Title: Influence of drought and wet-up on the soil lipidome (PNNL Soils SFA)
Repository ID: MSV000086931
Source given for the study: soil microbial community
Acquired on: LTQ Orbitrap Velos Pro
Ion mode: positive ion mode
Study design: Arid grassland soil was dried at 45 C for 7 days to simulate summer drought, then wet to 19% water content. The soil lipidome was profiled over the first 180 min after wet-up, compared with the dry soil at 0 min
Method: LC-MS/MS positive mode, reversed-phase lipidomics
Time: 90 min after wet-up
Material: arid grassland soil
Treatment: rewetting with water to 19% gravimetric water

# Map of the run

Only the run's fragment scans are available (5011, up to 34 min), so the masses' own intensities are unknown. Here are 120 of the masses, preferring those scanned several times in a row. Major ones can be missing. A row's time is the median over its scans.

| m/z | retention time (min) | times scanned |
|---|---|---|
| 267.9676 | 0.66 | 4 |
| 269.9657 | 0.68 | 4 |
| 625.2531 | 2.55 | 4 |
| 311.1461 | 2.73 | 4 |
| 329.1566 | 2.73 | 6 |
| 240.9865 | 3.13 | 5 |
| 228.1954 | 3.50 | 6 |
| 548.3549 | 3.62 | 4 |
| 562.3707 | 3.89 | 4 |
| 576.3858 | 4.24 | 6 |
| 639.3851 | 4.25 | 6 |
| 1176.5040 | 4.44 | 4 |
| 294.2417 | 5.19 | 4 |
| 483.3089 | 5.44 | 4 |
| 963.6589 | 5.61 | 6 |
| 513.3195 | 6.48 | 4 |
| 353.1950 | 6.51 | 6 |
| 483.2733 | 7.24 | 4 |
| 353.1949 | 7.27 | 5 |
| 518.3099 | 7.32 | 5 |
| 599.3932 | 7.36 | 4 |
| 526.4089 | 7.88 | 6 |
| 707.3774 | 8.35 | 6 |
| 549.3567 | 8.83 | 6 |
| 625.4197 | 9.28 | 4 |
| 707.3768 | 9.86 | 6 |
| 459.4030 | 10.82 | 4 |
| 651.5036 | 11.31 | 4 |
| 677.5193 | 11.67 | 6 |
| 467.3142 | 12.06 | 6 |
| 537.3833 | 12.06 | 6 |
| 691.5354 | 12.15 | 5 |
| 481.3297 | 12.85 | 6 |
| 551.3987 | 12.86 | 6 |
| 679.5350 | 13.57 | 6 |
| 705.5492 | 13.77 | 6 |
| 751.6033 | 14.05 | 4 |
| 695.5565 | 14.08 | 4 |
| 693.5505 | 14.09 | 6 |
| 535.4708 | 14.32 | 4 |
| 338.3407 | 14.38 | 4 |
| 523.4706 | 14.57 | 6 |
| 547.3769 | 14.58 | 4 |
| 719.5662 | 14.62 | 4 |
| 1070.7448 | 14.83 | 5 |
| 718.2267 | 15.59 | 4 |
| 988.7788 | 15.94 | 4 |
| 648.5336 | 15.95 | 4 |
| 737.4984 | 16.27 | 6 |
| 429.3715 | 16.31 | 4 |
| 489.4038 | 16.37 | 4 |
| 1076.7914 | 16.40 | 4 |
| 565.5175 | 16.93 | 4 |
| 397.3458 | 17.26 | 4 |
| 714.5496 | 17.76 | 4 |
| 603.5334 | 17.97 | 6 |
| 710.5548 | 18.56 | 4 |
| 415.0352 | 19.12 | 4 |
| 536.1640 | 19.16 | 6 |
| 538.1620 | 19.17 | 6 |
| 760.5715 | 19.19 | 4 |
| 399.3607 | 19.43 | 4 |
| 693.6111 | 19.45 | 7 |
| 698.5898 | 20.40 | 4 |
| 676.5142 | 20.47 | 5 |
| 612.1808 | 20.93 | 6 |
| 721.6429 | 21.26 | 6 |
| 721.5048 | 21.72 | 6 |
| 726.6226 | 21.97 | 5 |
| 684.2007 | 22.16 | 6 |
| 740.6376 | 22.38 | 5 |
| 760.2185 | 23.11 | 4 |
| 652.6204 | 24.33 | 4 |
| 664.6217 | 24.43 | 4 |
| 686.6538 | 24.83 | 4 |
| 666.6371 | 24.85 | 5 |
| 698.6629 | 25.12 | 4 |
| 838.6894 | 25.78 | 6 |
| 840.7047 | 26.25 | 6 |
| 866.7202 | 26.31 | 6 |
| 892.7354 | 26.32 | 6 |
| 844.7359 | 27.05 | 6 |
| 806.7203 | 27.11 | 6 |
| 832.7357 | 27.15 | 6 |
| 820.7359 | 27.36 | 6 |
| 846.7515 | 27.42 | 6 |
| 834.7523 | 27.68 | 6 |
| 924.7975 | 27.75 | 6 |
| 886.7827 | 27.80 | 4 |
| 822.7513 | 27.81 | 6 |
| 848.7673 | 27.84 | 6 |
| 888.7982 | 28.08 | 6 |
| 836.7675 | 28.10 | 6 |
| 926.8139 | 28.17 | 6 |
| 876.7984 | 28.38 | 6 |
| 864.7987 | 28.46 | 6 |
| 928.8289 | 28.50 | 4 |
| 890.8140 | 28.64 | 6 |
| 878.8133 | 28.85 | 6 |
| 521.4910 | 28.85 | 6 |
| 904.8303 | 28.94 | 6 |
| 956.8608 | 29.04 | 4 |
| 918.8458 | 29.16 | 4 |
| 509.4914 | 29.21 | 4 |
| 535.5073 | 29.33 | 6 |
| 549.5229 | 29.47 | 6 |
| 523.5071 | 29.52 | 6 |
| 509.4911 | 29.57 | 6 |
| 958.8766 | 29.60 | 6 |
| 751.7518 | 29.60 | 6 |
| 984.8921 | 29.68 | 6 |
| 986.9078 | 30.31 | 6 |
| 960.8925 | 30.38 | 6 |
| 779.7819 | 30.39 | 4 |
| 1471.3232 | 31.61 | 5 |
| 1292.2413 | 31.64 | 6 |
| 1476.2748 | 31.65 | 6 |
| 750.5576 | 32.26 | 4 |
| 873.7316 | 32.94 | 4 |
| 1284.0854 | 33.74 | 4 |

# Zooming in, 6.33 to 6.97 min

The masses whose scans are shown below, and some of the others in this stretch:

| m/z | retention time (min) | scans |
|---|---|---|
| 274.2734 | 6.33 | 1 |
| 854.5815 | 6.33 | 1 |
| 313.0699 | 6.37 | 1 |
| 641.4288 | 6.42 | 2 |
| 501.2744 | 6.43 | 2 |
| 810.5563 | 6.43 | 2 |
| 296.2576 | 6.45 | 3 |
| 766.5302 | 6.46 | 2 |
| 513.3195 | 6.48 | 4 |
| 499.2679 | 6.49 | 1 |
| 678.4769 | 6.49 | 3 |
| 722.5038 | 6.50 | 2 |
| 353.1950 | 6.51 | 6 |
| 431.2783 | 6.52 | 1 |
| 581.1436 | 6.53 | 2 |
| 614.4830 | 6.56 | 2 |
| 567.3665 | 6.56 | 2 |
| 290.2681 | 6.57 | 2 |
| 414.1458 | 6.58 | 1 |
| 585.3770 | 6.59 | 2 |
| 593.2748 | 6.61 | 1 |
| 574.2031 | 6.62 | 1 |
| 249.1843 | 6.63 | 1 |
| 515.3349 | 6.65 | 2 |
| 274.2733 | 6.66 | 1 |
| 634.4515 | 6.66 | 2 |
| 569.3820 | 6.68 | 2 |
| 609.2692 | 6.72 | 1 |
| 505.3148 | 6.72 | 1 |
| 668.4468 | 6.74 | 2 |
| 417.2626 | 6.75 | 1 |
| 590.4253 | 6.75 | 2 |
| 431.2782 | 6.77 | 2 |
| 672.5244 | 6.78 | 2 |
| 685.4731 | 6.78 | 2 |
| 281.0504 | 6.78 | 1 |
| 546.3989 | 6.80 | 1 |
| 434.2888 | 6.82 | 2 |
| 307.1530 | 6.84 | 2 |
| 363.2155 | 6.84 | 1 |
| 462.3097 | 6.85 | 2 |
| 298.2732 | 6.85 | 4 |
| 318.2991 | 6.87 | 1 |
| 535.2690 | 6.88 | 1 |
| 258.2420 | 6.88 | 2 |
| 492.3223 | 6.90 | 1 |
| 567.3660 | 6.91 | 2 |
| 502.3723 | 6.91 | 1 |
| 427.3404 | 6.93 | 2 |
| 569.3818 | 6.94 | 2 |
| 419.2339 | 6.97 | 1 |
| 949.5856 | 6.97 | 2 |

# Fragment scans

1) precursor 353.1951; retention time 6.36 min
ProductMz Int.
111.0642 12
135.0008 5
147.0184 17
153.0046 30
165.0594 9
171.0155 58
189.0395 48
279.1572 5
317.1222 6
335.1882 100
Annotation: The ion is C19H29O6+. This scan alone may not settle the call.

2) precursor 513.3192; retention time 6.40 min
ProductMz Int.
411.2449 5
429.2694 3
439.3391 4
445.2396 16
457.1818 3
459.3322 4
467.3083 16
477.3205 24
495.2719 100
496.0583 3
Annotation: The ion is C31H45O6+. This scan alone may not settle the call. Much of the strong signal is not assigned to this ion.

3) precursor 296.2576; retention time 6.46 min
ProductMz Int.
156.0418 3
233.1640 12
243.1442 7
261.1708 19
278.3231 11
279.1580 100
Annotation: Best ion formula, uncertain: C18H34NO2+. Much of the strong signal is not assigned to this ion.

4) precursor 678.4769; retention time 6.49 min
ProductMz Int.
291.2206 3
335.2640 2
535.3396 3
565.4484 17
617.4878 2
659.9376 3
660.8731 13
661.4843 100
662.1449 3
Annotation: The ion is C35H68NO11+. This scan alone may not settle the call. Much of the strong signal is not assigned to this ion.

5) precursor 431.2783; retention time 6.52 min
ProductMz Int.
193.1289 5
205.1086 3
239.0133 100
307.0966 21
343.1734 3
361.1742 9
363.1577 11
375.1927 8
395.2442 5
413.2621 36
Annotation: Best ion formula, uncertain: C26H39O5+. This scan alone may not settle the call. Much of the strong signal is not assigned to this ion.

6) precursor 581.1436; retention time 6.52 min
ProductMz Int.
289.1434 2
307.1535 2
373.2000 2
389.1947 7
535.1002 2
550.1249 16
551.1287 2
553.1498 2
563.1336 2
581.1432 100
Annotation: Mass differences fit H2O to 563.1336, CO to 553.1498. Candidate ion formulas, none certain: C28H30NaO10S+ 0.14. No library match.

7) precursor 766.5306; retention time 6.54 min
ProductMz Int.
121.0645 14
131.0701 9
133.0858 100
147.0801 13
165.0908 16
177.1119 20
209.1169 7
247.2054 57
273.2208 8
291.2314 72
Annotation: [M+NH4]+ of C39H72O13; a weak lead is CCCCCCCCCc1ccc(OCCOCCOCCOCCOCCOCCOCCOCCOCCOCCOCCOCCO)cc1 or something close to it. Estimated probability 0.53. Likely class: Phenol ethers.
Structure candidates for C39H72O13 [M+NH4]+, most likely first:
- CCCCCCCCCc1ccc(OCCOCCOCCOCCOCCOCCOCCOCCOCCOCCOCCOCCO)cc1, p=0.36
- CCC(C)CCC(CC)c1ccc(OCCOCCOCCOCCOCCOCCOCCOCCOCCOCCOCCOCCO)cc1, p=0.04
- CCCCCCC(C)(C)c1ccc(OCCOCCOCCOCCOCCOCCOCCOCCOCCOCCOCCOCCO)cc1, p=0.03
- something else, p=0.57
Fragment ions:
- 291.2314: C19H31O2+
- 273.2208: C19H29O+
- 247.2054: C17H27O+
- 209.1169: C12H17O3+
- 177.1119: C8H17O4+
- 165.0908: C10H13O2+
- 147.0801: C10H11O+
- 133.0858: C6H13O3+
- 131.0701: C6H11O3+
- 121.0645: C8H9O+

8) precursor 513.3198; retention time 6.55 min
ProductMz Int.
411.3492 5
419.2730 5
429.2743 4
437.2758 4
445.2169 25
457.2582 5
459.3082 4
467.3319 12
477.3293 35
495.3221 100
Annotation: The ion is C31H45O6+. This scan alone may not settle the call. Much of the strong signal is not assigned to this ion.

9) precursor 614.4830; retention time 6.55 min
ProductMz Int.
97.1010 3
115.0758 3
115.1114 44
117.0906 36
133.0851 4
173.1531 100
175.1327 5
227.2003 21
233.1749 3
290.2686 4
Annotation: Best ion formula, uncertain: C31H68NO10+. Estimated probability 0.51.
Fragment ions:
- 290.2686: C16H36NO3+
- 227.2003: C14H27O2+
- 175.1327: C9H19O3+
- 173.1531: C10H21O2+
- 117.0906: C6H13O2+
- 115.1114: C7H15O+

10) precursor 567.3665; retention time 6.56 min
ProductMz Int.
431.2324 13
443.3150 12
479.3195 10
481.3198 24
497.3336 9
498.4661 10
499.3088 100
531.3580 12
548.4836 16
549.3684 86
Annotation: The ion is C35H51O6+. This scan alone may not settle the call. Much of the strong signal is not assigned to this ion.

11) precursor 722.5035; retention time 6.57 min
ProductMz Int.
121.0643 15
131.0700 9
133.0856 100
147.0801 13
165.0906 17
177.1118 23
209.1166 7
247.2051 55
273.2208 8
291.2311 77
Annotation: [M+NH4]+ of C37H68O12; a weak lead is CCCCCCCCCc1ccc(OCCOCCOCCOCCOCCOCCOCCOCCOCCOCCOCCO)cc1 or something close to it. Estimated probability 0.53. Likely class: Phenol ethers.
Structure candidates for C37H68O12 [M+NH4]+, most likely first:
- CCCCCCCCCc1ccc(OCCOCCOCCOCCOCCOCCOCCOCCOCCOCCOCCO)cc1, p=0.39
- CCCCCCC(C)(C)c1ccc(OCCOCCOCCOCCOCCOCCOCCOCCOCCOCCOCCO)cc1, p=0.05
- CCC(C)CCC(CC)c1ccc(OCCOCCOCCOCCOCCOCCOCCOCCOCCOCCOCCO)cc1, p=0.05
- CCCCCC(C)(CC)c1ccc(OCCOCCOCCOCCOCCOCCOCCOCCOCCOCCOCCO)cc1, p=0.04
- something else, p=0.47
Fragment ions:
- 291.2311: C19H31O2+
- 273.2208: C19H29O+
- 247.2051: C17H27O+
- 209.1166: C12H17O3+
- 177.1118: C8H17O4+
- 165.0906: C10H13O2+
- 147.0801: C10H11O+
- 133.0856: C6H13O3+
- 131.0700: C6H11O3+
- 121.0643: C8H9O+

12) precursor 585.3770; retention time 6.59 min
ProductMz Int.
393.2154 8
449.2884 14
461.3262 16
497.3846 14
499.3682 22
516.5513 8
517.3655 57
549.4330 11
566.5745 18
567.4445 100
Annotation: The ion is C35H53O7+. This scan alone may not settle the call. Much of the strong signal is not assigned to this ion.

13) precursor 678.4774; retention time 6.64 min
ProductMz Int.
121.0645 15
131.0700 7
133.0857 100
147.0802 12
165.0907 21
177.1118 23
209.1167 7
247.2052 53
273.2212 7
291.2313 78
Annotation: [M+NH4]+ of C35H64O11; a weak lead is CCCCCCCCCc1ccc(OCCOCCOCCOCCOCCOCCOCCOCCOCCOCCO)cc1 or something close to it. Estimated probability 0.53. Likely class: Phenol ethers.
Structure candidates for C35H64O11 [M+NH4]+, most likely first:
- CCCCCCCCCc1ccc(OCCOCCOCCOCCOCCOCCOCCOCCOCCOCCO)cc1, p=0.34
- CC(C)CC(C)CC(C)c1ccc(OCCOCCOCCOCCOCCOCCOCCOCCOCCOCCO)cc1, p=0.06
- CCC(C)CCC(CC)c1ccc(OCCOCCOCCOCCOCCOCCOCCOCCOCCOCCO)cc1, p=0.06
- CCCCCCC(C)(C)c1ccc(OCCOCCOCCOCCOCCOCCOCCOCCOCCOCCO)cc1, p=0.04
- CC(C)CCCCCCc1ccc(OCCOCCOCCOCCOCCOCCOCCOCCOCCOCCO)cc1, p=0.03
- something else, p=0.47
Fragment ions:
- 291.2313: C19H31O2+
- 273.2212: C19H29O+
- 247.2052: C17H27O+
- 209.1167: C12H17O3+
- 177.1118: C8H17O4+
- 165.0907: C10H13O2+
- 147.0802: C10H11O+
- 133.0857: C6H13O3+
- 131.0700: C6H11O3+
- 121.0645: C8H9O+

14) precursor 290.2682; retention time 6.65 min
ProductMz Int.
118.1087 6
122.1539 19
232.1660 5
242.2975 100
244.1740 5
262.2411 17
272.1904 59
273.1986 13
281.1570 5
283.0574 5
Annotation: Best ion formula, uncertain: C16H36NO3+. This scan alone may not settle the call. Much of the strong signal is not assigned to this ion.

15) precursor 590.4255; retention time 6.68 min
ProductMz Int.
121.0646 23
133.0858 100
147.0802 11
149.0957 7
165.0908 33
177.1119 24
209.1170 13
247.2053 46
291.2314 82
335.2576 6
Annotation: [M+NH4]+ of C31H56O9; a weak lead is CCCCCCCCCc1ccc(OCCOCCOCCOCCOCCOCCOCCOCCO)cc1 or something close to it. Estimated probability 0.52.
Structure candidates for C31H56O9 [M+NH4]+, most likely first:
- CCCCCCCCCc1ccc(OCCOCCOCCOCCOCCOCCOCCOCCO)cc1, p=0.32
- CCCCCCC(C)(C)c1ccc(OCCOCCOCCOCCOCCOCCOCCOCCO)cc1, p=0.06
- CCC(C)CCC(CC)c1ccc(OCCOCCOCCOCCOCCOCCOCCOCCO)cc1, p=0.04
- CCCCC(CCCC)c1ccc(OCCOCCOCCOCCOCCOCCOCCOCCO)cc1, p=0.04
- CCCCCC(C)(CC)c1ccc(OCCOCCOCCOCCOCCOCCOCCOCCO)cc1, p=0.03
- something else, p=0.51
Fragment ions:
- 291.2314: C19H31O2+
- 247.2053: C17H27O+
- 209.1170: C12H17O3+
- 165.0908: C10H13O2+
- 149.0957: C10H13O+
- 147.0802: C10H11O+
- 121.0646: C8H9O+

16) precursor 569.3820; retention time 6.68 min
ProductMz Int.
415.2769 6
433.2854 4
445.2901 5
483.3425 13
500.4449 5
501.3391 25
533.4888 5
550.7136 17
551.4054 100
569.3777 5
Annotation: The ion is C35H53O6+. This scan alone may not settle the call. Much of the strong signal is not assigned to this ion.

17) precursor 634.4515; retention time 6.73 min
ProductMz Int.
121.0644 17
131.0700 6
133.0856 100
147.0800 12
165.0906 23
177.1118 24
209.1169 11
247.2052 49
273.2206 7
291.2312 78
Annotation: Tentatively Nonoxynol-9, CCCCCCCCCc1ccc(OCCOCCOCCOCCOCCOCCOCCOCCOCCO)cc1 (C33H60O10, [M+NH4]+). Estimated probability 0.52.
Structure candidates for C33H60O10 [M+NH4]+, most likely first:
- Nonoxynol-9, CCCCCCCCCc1ccc(OCCOCCOCCOCCOCCOCCOCCOCCOCCO)cc1, p=0.52
- CCC(C)CCC(CC)c1ccc(OCCOCCOCCOCCOCCOCCOCCOCCOCCO)cc1, p=0.07
- CCC(C)CC(C)(CC)c1ccc(OCCOCCOCCOCCOCCOCCOCCOCCOCCO)cc1, p=0.06
- CCCCCCC(C)(C)c1ccc(OCCOCCOCCOCCOCCOCCOCCOCCOCCO)cc1, p=0.05
- something else, p=0.30
Fragment ions:
- 291.2312: C19H31O2+
- 273.2206: C19H29O+
- 247.2052: C17H27O+
- 209.1169: C12H17O3+
- 177.1118: C8H17O4+
- 165.0906: C10H13O2+
- 147.0800: C10H11O+
- 133.0856: C6H13O3+
- 131.0700: C6H11O3+
- 121.0644: C8H9O+

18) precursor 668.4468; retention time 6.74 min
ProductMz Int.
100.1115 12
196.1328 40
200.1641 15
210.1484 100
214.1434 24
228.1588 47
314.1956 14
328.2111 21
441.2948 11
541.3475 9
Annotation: [M+H]+ of C35H61N3O9; a weak lead is CCC(C)C1C(=O)OC(C(C)C)C(=O)N(C)C(CC(C)C)C(=O)OC(C(C)C)C(=O)N(C)C(C(C)C)C(=O)OC(C(C)C)C(=O)N1C or something close to it. Estimated probability 0.52. Likely class: Peptidomimetics.
Fragment ions:
- 541.3475: C28H49N2O8+
- 441.2948: C23H41N2O6+
- 328.2111: C17H30NO5+
- 314.1956: C16H28NO5+
- 228.1588: C12H22NO3+
- 214.1434: C11H20NO3+
- 210.1484: C12H20NO2+
- 200.1641: C11H22NO2+
- 196.1328: C11H18NO2+
- 100.1115: C6H14N+

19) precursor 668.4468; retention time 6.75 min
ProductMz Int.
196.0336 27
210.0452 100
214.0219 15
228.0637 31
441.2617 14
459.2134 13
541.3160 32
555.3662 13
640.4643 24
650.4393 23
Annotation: The ion is C35H62N3O9+. This scan alone may not settle the call.

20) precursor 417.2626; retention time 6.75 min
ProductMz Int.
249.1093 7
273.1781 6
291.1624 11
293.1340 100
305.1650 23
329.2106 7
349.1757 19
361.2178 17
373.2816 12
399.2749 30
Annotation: Best ion formula, uncertain: C25H37O5+. This scan alone may not settle the call. Much of the strong signal is not assigned to this ion.

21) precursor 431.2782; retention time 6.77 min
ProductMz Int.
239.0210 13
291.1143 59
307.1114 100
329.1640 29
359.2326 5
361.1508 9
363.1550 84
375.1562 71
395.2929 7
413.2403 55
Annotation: The ion is C26H39O5+. This scan alone may not settle the call. Much of the strong signal is not assigned to this ion.

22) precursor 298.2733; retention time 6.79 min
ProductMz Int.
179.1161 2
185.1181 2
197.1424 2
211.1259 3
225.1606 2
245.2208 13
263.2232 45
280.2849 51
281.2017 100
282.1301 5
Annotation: Best ion formula, uncertain: C18H36NO2+. Much of the strong signal is not assigned to this ion.

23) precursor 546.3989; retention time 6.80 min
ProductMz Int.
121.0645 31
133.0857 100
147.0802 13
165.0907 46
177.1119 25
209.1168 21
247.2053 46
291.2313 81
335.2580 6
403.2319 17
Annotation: [M+NH4]+ of C29H52O8; a weak lead is CCCCCCCCCc1ccc(OCCOCCOCCOCCOCCOCCOCCO)cc1 or something close to it. Estimated probability 0.51.
Structure candidates for C29H52O8 [M+NH4]+, most likely first:
- CCCCCCCCCc1ccc(OCCOCCOCCOCCOCCOCCOCCO)cc1, p=0.21
- CCCCCCC(C)(C)c1ccc(OCCOCCOCCOCCOCCOCCOCCO)cc1, p=0.17
- something else, p=0.62
Fragment ions:
- 403.2319: C20H35O8+
- 291.2313: C19H31O2+
- 247.2053: C17H27O+
- 209.1168: C12H17O3+
- 165.0907: C10H13O2+
- 147.0802: C10H11O+
- 121.0645: C8H9O+

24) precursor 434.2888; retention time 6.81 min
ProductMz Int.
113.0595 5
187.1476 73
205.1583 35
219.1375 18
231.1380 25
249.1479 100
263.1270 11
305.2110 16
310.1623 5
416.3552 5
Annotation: Best ion formula, uncertain: C25H40NO5+. Estimated probability 0.72.
Fragment ions:
- 305.2110: C19H29O3+
- 263.1270: C15H19O4+
- 249.1479: C15H21O3+
- 231.1380: C15H19O2+
- 219.1375: C14H19O2+
- 205.1583: C14H21O+
- 187.1476: C14H19+
- 113.0595: C6H9O2+

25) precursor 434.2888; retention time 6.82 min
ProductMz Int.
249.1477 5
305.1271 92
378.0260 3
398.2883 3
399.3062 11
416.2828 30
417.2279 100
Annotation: Best ion formula, uncertain: C25H40NO5+. This scan alone may not settle the call.

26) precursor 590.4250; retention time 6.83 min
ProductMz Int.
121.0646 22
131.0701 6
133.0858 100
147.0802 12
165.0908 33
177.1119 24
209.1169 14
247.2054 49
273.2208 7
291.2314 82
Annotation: [M+NH4]+ of C31H56O9; a weak lead is CCCCCCCCCc1ccc(OCCOCCOCCOCCOCCOCCOCCOCCO)cc1 or something close to it. Estimated probability 0.52.
Structure candidates for C31H56O9 [M+NH4]+, most likely first:
- CCCCCCCCCc1ccc(OCCOCCOCCOCCOCCOCCOCCOCCO)cc1, p=0.32
- CCCCCCC(C)(C)c1ccc(OCCOCCOCCOCCOCCOCCOCCOCCO)cc1, p=0.06
- CCC(C)CCC(CC)c1ccc(OCCOCCOCCOCCOCCOCCOCCOCCO)cc1, p=0.04
- CCCCC(CCCC)c1ccc(OCCOCCOCCOCCOCCOCCOCCOCCO)cc1, p=0.04
- CCCCCC(C)(CC)c1ccc(OCCOCCOCCOCCOCCOCCOCCOCCO)cc1, p=0.03
- something else, p=0.51
Fragment ions:
- 291.2314: C19H31O2+
- 273.2208: C19H29O+
- 247.2054: C17H27O+
- 209.1169: C12H17O3+
- 165.0908: C10H13O2+
- 147.0802: C10H11O+
- 131.0701: C6H11O3+
- 121.0646: C8H9O+

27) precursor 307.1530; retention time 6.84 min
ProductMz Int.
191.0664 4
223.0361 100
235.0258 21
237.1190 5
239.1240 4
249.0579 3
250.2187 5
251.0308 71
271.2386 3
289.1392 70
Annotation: Best ion formula, uncertain: C17H23O5+. Much of the strong signal is not assigned to this ion.

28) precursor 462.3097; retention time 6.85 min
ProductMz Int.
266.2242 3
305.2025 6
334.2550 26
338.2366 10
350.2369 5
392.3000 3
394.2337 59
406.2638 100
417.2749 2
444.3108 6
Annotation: The ion is C29H40N3O2+. This scan alone may not settle the call.

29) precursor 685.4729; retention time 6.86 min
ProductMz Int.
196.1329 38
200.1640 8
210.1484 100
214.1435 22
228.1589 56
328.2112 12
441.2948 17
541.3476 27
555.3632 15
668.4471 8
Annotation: Elutes with scan 18, and together they fit one molecule, C35H61N3O9, as [M+H]+ there and [M+NH4]+ here. That would make the ion C35H65N4O9+.
Structure candidates for C35H61N3O9 [M+NH4]+, most likely first:
- Enniatin A1, CCC(C)C1C(=O)OC(C(C)C)C(=O)N(C)C(C(C)CC)C(=O)OC(C(C)C)C(=O)N(C)C(C(C)C)C(=O)OC(C(C)C)C(=O)N1C, p=0.10
- CCC(C)C1C(=O)OC(C(C)C)C(=O)N(C)C(CC(C)C)C(=O)OC(C(C)C)C(=O)N(C)C(C(C)C)C(=O)OC(C(C)C)C(=O)N1C, p=0.03
- something else, p=0.87
Fragment ions:
- 668.4471: C35H62N3O9+
- 555.3632: C29H51N2O8+
- 541.3476: C28H49N2O8+
- 441.2948: C23H41N2O6+
- 328.2112: C17H30NO5+
- 228.1589: C12H22NO3+
- 214.1435: C11H20NO3+
- 210.1484: C12H20NO2+
- 200.1640: C11H22NO2+
- 196.1329: C11H18NO2+

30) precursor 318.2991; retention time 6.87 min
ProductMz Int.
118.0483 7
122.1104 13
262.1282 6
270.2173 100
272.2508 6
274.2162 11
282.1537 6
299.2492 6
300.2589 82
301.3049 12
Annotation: Best ion formula, uncertain: C18H40NO3+. Much of the strong signal is not assigned to this ion.

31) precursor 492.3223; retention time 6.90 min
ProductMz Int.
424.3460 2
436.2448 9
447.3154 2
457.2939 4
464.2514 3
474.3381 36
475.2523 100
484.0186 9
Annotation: Best ion formula, uncertain: C28H47NO4P+. This ion alone may not settle the call. Much of the strong signal is not assigned to this ion.

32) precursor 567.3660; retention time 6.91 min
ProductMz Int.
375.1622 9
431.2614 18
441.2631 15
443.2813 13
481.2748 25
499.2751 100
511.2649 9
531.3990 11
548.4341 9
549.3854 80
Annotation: The ion is C35H51O6+. This scan alone may not settle the call. Much of the strong signal is not assigned to this ion.

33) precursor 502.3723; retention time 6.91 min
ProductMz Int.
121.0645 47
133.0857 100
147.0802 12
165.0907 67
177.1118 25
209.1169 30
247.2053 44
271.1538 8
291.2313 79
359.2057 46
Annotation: [M+NH4]+ of C27H48O7; a weak lead is CCCCCCCCCc1ccc(OCCOCCOCCOCCOCCOCCO)cc1 or something close to it. Estimated probability 0.52. Likely class: Benzene and substituted derivatives.
Structure candidates for C27H48O7 [M+NH4]+, most likely first:
- CCCCCCCCCc1ccc(OCCOCCOCCOCCOCCOCCO)cc1, p=0.37
- CCCCCCC(C)(C)c1ccc(OCCOCCOCCOCCOCCOCCO)cc1, p=0.29
- CCC(C)CCC(CC)c1ccc(OCCOCCOCCOCCOCCOCCO)cc1, p=0.04
- something else, p=0.30
Fragment ions:
- 359.2057: C18H31O7+
- 271.1538: C14H23O5+
- 247.2053: C17H27O+
- 209.1169: C12H17O3+
- 165.0907: C10H13O2+
- 147.0802: C10H11O+
- 121.0645: C8H9O+

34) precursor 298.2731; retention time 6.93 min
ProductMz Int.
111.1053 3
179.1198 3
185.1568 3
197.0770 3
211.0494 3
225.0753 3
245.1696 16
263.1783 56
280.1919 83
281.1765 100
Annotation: Best ion formula, uncertain: C18H36NO2+. Much of the strong signal is not assigned to this ion.

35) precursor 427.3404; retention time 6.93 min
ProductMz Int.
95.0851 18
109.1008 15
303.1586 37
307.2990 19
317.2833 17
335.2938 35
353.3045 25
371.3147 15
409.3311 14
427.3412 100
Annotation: Best ion formula, uncertain: C25H47O5+. Estimated probability 0.80.
Fragment ions:
- 427.3412: precursor
- 409.3311: C25H45O4+
- 371.3147: C22H43O4+
- 353.3045: C22H41O3+
- 335.2938: C22H39O2+
- 317.2833: C22H37O+
- 307.2990: C21H39O+
- 109.1008: C8H13+
- 95.0851: C7H11+

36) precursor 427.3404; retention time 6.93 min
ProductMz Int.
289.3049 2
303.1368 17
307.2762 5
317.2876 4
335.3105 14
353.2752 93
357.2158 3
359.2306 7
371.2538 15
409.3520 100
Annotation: Best ion formula, uncertain: C25H47O5+. This scan alone may not settle the call. Much of the strong signal is not assigned to this ion.

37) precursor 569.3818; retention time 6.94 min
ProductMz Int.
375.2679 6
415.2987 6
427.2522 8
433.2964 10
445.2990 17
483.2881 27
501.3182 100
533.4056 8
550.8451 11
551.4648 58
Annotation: Best ion formula, uncertain: C35H53O6+.

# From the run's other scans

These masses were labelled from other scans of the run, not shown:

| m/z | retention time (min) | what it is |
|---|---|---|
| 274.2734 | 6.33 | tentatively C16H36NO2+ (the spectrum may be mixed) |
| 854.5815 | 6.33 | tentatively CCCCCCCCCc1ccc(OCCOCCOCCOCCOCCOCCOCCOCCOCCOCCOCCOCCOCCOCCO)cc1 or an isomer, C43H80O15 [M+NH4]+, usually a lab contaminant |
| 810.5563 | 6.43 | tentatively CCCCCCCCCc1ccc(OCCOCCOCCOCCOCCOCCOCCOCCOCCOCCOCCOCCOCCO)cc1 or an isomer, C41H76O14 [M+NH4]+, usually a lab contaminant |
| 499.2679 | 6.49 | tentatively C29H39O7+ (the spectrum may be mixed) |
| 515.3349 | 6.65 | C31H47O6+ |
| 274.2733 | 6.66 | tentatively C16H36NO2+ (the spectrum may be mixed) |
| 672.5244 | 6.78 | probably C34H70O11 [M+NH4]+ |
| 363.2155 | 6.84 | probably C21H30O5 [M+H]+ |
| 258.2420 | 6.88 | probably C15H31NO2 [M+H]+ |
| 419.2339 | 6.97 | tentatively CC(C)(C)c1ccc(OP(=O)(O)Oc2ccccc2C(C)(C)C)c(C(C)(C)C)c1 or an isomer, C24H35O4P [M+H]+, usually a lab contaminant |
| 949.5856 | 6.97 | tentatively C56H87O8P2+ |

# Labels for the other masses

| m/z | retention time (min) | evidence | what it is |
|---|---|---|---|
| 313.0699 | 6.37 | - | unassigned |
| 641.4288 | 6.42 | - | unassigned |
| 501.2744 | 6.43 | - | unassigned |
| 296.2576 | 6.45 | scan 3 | tentatively C18H34NO2+ (the spectrum may be mixed) |
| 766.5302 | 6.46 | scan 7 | tentatively CCCCCCCCCc1ccc(OCCOCCOCCOCCOCCOCCOCCOCCOCCOCCOCCOCCO)cc1 or an isomer, C39H72O13 [M+NH4]+, usually a lab contaminant |
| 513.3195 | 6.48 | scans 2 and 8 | probably C31H45O6+ (the spectrum may be mixed) |
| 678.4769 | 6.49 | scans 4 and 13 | tentatively CCCCCCCCCc1ccc(OCCOCCOCCOCCOCCOCCOCCOCCOCCOCCO)cc1 or an isomer, C35H64O11 [M+NH4]+, usually a lab contaminant |
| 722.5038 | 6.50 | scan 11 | tentatively CCCCCCCCCc1ccc(OCCOCCOCCOCCOCCOCCOCCOCCOCCOCCOCCO)cc1 or an isomer, C37H68O12 [M+NH4]+, usually a lab contaminant |
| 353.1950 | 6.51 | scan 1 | probably C19H29O6+ |
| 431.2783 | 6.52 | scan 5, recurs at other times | tentatively C26H39O5+ (the spectrum may be mixed) (perhaps background, or a peak's tail) |
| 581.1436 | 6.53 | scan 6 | unassigned |
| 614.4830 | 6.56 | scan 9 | tentatively C31H68NO10+ |
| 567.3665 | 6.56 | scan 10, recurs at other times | probably C35H51O6+ (the spectrum may be mixed) (perhaps background, or a peak's tail) |
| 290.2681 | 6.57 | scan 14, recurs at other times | tentatively C16H36NO3+ (the spectrum may be mixed) (perhaps background, or a peak's tail) |
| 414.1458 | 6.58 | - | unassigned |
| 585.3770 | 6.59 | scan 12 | probably C35H53O7+ (the spectrum may be mixed) |
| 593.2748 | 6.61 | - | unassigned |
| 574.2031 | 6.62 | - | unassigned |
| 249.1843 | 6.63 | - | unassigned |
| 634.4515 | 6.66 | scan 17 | tentatively Nonoxynol-9, C33H60O10 [M+NH4]+, usually a lab contaminant |
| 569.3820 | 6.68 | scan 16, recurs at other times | probably C35H53O6+ (the spectrum may be mixed) (perhaps background, or a peak's tail) |
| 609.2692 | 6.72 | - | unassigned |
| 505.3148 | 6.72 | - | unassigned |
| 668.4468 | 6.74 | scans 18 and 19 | tentatively CCC(C)C1C(=O)OC(C(C)C)C(=O)N(C)C(CC(C)C)C(=O)OC(C(C)C)C(=O)N(C)C(C(C)C)C(=O)OC(C(C)C)C(=O)N1C or an isomer, C35H61N3O9 [M+H]+ |
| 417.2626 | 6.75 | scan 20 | tentatively C25H37O5+ (the spectrum may be mixed) |
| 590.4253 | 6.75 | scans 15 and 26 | tentatively CCCCCCCCCc1ccc(OCCOCCOCCOCCOCCOCCOCCOCCO)cc1 or an isomer, C31H56O9 [M+NH4]+, usually a lab contaminant |
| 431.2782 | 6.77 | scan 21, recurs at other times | probably C26H39O5+ (the spectrum may be mixed) (perhaps background, or a peak's tail) |
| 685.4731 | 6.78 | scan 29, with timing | probably [M+NH4]+ of the molecule that gives 668.4468 (C35H61N3O9) |
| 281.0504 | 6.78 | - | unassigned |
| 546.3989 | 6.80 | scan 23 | tentatively CCCCCCCCCc1ccc(OCCOCCOCCOCCOCCOCCOCCO)cc1 or an isomer, C29H52O8 [M+NH4]+, usually a lab contaminant |
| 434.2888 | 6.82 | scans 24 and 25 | tentatively C25H40NO5+ |
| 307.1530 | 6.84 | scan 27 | tentatively C17H23O5+ (the spectrum may be mixed) |
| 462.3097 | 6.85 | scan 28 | probably C29H40N3O2+ |
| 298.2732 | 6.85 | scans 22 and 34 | tentatively C18H36NO2+ (the spectrum may be mixed) |
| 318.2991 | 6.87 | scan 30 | tentatively C18H40NO3+ (the spectrum may be mixed) |
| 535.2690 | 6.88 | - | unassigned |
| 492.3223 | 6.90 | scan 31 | tentatively C28H47NO4P+ (the spectrum may be mixed) |
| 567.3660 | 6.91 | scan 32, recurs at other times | probably C35H51O6+ (the spectrum may be mixed) (perhaps background, or a peak's tail) |
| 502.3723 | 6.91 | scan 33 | tentatively CCCCCCCCCc1ccc(OCCOCCOCCOCCOCCOCCO)cc1 or an isomer, C27H48O7 [M+NH4]+, usually a lab contaminant |
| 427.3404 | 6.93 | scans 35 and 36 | tentatively C25H47O5+ |
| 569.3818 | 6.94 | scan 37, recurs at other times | tentatively C35H53O6+ (perhaps background, or a peak's tail) |

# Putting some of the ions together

- At 6.74 min, 2 masses probably come from one molecule, tentatively CCC(C)C1C(=O)OC(C(C)C)C(=O)N(C)C(CC(C)C)C(=O)OC(C(C)C)C(=O)N(C)C(C(C)C)C(=O)OC(C(C)C)C(=O)N1C or an isomer (C35H61N3O9): 668.4468 [M+H]+ and 685.4731 [M+NH4]+.